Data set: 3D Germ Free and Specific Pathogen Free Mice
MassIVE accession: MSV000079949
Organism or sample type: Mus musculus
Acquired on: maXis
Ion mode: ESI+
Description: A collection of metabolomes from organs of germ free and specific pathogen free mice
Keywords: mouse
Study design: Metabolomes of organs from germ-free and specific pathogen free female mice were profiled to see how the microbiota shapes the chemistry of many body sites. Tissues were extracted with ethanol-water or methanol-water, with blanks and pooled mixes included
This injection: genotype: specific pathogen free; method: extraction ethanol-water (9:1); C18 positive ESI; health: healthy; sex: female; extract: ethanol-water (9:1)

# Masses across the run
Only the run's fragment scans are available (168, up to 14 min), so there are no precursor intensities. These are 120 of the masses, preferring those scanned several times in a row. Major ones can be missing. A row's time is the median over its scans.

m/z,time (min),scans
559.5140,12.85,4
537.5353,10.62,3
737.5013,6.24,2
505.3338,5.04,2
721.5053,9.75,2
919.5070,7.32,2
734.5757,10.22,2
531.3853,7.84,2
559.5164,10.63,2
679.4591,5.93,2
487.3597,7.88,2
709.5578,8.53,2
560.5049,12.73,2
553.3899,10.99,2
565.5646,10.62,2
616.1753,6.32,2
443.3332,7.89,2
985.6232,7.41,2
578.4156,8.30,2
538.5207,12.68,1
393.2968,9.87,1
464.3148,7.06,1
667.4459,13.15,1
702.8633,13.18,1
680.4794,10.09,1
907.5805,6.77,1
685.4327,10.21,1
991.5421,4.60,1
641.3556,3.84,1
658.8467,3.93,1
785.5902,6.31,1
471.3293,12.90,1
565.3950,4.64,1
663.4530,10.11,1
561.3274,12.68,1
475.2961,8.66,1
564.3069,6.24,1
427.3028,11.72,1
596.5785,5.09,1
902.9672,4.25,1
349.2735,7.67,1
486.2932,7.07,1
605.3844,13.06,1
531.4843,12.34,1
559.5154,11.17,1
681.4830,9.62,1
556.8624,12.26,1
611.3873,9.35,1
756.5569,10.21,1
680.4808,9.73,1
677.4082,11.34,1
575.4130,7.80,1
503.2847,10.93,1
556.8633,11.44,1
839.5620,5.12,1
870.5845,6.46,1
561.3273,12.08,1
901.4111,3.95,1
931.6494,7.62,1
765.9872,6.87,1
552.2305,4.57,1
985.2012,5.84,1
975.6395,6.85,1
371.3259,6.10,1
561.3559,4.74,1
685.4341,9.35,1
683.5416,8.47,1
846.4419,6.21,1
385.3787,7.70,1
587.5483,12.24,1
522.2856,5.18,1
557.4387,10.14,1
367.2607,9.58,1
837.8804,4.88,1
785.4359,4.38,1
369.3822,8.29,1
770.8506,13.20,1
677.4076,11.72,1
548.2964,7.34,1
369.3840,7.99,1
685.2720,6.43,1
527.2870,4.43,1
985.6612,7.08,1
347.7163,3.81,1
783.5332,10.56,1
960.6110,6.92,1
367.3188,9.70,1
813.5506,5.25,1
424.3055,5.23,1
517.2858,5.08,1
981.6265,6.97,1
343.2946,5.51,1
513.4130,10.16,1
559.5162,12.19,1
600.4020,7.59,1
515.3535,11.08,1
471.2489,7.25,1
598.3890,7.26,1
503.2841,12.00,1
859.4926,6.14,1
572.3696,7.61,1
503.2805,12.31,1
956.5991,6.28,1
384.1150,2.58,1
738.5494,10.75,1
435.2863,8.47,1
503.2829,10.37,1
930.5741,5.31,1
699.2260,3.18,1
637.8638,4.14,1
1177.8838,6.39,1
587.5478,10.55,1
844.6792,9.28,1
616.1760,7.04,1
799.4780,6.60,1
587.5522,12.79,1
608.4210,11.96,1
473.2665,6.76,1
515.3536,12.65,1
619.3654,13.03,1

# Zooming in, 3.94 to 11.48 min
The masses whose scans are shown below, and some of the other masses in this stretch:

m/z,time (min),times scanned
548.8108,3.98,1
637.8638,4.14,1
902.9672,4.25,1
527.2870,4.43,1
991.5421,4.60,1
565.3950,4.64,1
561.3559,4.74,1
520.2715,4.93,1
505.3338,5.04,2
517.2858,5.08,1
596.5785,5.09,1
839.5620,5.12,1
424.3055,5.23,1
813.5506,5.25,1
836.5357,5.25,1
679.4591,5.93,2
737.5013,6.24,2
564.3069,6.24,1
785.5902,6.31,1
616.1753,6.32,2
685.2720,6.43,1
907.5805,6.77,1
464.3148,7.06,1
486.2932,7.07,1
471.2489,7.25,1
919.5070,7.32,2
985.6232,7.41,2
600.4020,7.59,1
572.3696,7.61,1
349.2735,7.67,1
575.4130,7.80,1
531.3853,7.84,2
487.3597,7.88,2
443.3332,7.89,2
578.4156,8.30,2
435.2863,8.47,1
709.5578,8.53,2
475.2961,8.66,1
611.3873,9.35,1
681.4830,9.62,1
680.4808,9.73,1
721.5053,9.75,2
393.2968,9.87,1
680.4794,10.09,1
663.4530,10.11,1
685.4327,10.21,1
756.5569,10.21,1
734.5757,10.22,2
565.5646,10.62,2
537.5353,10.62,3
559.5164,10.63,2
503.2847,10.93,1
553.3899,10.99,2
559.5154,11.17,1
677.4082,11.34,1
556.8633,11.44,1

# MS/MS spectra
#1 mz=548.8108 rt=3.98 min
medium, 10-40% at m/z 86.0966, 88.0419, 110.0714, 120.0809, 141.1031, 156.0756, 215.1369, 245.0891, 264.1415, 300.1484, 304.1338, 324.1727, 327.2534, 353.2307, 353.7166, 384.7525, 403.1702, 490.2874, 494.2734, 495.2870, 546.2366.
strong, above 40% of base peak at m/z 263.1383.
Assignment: Fragments with one fitting formula: 141.1031 C7H13N2O+, 120.0809 C8H10N+, 86.0966 C5H12N+. Commonly read as 86.0966 (leucine or isoleucine immonium), though other structures fit. No formula scored well. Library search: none.

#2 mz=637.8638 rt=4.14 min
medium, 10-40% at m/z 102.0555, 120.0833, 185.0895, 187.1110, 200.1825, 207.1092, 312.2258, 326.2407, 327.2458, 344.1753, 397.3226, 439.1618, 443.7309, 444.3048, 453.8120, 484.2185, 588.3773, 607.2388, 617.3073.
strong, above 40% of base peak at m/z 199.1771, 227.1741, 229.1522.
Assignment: Fragments with one fitting formula: 102.0555 C4H8NO2+. No formula scored well. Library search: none.

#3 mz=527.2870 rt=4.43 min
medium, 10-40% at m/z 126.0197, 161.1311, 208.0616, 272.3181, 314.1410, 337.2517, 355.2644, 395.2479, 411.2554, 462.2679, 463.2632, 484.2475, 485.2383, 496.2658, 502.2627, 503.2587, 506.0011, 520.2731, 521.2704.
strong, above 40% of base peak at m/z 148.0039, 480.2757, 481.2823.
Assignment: Mass differences fit CH2O2 to 481.2823. No formula scored well. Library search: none.

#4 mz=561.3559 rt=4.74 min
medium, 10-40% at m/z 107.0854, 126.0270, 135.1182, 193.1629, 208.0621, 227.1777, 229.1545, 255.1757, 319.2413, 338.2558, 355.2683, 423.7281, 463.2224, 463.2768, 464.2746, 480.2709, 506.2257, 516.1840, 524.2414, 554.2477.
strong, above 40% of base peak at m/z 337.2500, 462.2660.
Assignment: Tentative composition C28H53N2O7S+.
Structure candidates for C28H49NO7S [M+NH4]+, most likely first:
  CCC1C(O)C2C3CCC(C(C)CCC(=O)NCCS(=O)(=O)O)C3(C)CC(O)C2C2(C)CCC(O)CC12 38%
  CC(CC(C)C1CCC2C3C(O)C(C)C4CC(O)CCC4(C)C3CC(O)C12C)C(=O)NCCS(=O)(=O)O 5%
  CC(CCC(=O)NC(C)(C)CS(=O)(=O)O)C1CCC2C3C(O)CC4CC(O)CCC4(C)C3CC(O)C12C 4%
  none of these 53%

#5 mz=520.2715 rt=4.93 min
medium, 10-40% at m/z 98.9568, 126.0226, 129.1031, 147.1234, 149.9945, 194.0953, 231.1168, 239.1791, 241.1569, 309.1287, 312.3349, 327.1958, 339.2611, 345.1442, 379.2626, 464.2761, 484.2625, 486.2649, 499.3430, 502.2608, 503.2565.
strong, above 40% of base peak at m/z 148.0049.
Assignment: Mass differences fit H2O to 502.2608. Fragments with one fitting formula: 147.1234 C5H15N4O+, 129.1031 C6H13N2O+. No formula scored well. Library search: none.

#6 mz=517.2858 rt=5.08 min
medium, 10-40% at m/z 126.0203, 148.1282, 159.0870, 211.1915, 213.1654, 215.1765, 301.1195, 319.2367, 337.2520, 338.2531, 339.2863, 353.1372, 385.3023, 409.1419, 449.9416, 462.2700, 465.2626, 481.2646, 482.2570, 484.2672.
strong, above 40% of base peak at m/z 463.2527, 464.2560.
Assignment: Mass differences fit 2 H2O to 481.2646, 3 H2O to 463.2527. No formula scored well. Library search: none.

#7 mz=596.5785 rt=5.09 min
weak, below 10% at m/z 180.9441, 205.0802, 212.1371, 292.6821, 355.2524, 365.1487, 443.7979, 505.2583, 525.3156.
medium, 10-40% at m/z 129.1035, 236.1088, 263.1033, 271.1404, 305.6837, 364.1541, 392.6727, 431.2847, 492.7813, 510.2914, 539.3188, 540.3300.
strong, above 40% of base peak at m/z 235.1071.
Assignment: No formula scored well. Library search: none.

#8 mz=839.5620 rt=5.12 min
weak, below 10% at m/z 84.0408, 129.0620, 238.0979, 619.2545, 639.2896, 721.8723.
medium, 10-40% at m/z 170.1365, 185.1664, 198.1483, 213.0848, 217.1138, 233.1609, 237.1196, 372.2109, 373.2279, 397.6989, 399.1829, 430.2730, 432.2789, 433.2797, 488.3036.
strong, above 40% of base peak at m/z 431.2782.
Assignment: Tentative composition C48H80NaO10+.

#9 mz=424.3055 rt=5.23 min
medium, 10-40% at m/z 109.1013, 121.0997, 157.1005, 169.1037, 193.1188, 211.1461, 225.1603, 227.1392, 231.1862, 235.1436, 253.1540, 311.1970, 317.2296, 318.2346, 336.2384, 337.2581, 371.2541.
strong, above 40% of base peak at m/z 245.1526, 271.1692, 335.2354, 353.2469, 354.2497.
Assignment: [M+NH4]+ of C24H38O5; a weak lead is 7-Ketodeoxycholic acid, CC(CCC(=O)O)C1CCC2C3C(=O)CC4CC(O)CCC4(C)C3CC(O)C12C or something close to it. Much of the strong signal is not assigned to this ion.

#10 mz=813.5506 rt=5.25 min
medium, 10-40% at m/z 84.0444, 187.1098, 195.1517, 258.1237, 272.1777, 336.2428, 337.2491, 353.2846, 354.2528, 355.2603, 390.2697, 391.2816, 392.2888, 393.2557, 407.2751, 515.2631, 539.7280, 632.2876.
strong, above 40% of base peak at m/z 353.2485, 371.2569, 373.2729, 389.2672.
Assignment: Elutes with scan 9, and together they fit one molecule, C24H38O5, as [M+NH4]+ there and [2M+H]+ here. So this ion is probably C48H77O10+.

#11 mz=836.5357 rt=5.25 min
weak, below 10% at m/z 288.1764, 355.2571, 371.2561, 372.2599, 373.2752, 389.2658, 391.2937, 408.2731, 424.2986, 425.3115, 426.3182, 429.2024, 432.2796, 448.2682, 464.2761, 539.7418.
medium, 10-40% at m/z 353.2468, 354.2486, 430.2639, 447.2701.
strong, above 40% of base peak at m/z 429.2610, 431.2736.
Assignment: Tentative composition C48H76NaO10+. What was isolated is the M+1 isotope of that ion.

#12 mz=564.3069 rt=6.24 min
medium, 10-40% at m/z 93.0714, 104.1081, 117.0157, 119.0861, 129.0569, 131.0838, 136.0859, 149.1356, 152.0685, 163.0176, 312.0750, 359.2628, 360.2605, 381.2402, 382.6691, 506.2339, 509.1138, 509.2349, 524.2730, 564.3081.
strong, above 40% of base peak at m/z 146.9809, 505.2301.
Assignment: A weak lead: LPC 20:5, C28H48NO7P, [M+Na]+.

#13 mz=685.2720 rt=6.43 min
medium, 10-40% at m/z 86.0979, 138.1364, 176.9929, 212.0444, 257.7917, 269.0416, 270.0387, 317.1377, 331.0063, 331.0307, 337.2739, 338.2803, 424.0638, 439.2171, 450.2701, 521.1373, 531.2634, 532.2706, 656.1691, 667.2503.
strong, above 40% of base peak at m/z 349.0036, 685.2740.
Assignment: No formula scored well. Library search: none.

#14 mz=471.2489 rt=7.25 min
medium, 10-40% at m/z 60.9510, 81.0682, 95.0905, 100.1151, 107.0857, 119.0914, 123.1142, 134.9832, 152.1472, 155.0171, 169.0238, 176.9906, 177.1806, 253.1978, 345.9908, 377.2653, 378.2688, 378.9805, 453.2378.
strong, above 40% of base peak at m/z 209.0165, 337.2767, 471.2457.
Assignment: Mass differences fit H2O to 453.2378. Tentative composition C22H41NaO7P+. Another ion of the same compound would help confirm this.

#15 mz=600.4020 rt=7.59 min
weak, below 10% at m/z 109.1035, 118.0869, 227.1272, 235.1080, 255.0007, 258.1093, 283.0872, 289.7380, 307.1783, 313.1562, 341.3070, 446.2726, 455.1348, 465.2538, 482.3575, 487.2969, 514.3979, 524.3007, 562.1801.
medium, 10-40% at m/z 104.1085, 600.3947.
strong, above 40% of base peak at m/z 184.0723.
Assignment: C32H59NO7P+; most likely C32H58NO7P as [M+H]+. No structure assigned. Class: Glycerophospholipids.

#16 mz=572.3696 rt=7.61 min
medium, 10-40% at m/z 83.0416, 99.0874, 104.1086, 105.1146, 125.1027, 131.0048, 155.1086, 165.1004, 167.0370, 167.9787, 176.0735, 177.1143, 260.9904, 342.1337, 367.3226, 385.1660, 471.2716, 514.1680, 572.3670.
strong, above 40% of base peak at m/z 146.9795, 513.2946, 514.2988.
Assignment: Mass differences fit C3H9N to 513.2946. A weak lead: LPC 20:1, C28H56NO7P, [M+Na]+.

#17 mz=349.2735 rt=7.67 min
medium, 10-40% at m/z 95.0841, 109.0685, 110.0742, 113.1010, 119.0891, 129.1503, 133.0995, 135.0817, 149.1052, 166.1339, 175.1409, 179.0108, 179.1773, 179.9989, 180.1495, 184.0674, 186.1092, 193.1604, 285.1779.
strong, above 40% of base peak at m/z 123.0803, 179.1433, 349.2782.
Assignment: Ion formula C22H37O3+; adduct and structure open.

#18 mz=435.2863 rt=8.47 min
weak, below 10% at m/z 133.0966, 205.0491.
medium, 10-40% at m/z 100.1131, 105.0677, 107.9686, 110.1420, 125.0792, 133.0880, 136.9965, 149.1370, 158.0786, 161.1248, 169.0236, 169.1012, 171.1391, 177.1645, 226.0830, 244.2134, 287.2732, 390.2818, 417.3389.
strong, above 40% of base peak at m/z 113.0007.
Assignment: Fragments with one fitting formula: 169.1012 C13H13+, 169.0236 C6H5N2O4+, 133.0966 C5H13N2O2+, 100.1131 C6H14N+. No formula scored well. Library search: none.

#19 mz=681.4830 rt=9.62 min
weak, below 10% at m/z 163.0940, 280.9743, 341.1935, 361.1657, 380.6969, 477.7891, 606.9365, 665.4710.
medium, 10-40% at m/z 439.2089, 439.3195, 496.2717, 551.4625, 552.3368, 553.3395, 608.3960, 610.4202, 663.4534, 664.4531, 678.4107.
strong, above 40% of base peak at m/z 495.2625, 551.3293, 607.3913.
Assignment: Tentative composition C42H67NO4P+. What was isolated is the M+1 isotope of that ion.

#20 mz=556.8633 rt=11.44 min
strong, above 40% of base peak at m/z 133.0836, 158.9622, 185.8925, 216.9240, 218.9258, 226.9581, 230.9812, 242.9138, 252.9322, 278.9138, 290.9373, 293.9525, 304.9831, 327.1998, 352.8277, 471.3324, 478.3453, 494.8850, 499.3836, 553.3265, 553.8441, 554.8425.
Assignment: Reads as inorganic or metal-containing ion.

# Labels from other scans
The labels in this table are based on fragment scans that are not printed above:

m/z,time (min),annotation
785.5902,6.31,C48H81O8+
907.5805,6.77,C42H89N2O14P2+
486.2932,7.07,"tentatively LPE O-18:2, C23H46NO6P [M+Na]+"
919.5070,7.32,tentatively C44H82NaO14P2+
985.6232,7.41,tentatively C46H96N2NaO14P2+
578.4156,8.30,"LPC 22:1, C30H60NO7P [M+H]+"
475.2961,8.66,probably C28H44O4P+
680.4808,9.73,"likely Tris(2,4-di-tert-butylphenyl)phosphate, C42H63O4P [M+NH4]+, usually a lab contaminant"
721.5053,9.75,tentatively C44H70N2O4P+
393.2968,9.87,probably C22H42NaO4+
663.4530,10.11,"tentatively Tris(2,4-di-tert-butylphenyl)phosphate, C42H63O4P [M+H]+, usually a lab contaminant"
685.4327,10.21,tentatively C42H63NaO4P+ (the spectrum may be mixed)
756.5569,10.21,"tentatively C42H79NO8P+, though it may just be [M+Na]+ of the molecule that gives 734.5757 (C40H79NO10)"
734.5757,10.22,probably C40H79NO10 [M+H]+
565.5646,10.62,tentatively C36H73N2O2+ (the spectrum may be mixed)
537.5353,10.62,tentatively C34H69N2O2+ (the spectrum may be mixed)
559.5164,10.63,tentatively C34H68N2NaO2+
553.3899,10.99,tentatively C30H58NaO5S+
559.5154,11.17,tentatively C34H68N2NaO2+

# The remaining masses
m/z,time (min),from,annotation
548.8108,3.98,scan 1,no label
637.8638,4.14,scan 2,no label
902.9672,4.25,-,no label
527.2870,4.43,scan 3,no label
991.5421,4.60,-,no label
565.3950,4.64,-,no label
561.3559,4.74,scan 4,tentatively C28H53N2O7S+
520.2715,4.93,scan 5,no label
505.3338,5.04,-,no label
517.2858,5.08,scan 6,no label
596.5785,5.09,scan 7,no label
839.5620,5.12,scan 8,tentatively C48H80NaO10+
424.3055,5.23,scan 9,"tentatively 7-Ketodeoxycholic acid or an isomer, C24H38O5 [M+NH4]+ (the spectrum may be mixed)"
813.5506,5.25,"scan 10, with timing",probably [2M+H]+ of the molecule that gives 424.3055 (tentatively 7-Ketodeoxycholic acid or an isomer)
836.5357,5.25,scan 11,perhaps an isotope peak of C48H76NaO10+
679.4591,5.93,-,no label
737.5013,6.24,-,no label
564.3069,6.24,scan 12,"tentatively LPC 20:5, C28H48NO7P [M+Na]+"
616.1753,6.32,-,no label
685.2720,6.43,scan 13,no label
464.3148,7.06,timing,probably [M+H]+ of the molecule that gives 486.2932 (tentatively LPE O-18:2)
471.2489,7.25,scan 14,tentatively C22H41NaO7P+
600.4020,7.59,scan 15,probably C32H58NO7P [M+H]+
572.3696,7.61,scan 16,"tentatively LPC 20:1, C28H56NO7P [M+Na]+"
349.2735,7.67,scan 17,probably C22H37O3+
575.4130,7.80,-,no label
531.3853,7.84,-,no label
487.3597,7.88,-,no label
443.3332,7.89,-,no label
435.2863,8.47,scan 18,no label
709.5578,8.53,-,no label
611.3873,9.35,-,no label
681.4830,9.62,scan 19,perhaps an isotope peak of C42H67NO4P+
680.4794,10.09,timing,"probably [M+NH4]+ of the molecule that gives 663.4530 (tentatively Tris(2,4-di-tert-butylphenyl)phosphate), usually a lab contaminant"
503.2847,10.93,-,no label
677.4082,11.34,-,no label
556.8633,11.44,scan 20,probably an inorganic or metal-containing ion

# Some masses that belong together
- At 5.23 min, 2 masses probably come from one molecule, tentatively 7-Ketodeoxycholic acid or an isomer (C24H38O5): 424.3055 [M+NH4]+ and 813.5506 [2M+H]+.
- At 7.07 min, 2 masses probably come from one molecule, tentatively LPE O-18:2 (C23H46NO6P): 486.2932 [M+Na]+ and 464.3148 [M+H]+.
- At 10.11 min, 2 masses probably come from one molecule, tentatively Tris(2,4-di-tert-butylphenyl)phosphate (C42H63O4P), usually a lab contaminant: 663.4530 [M+H]+ and 680.4794 [M+NH4]+.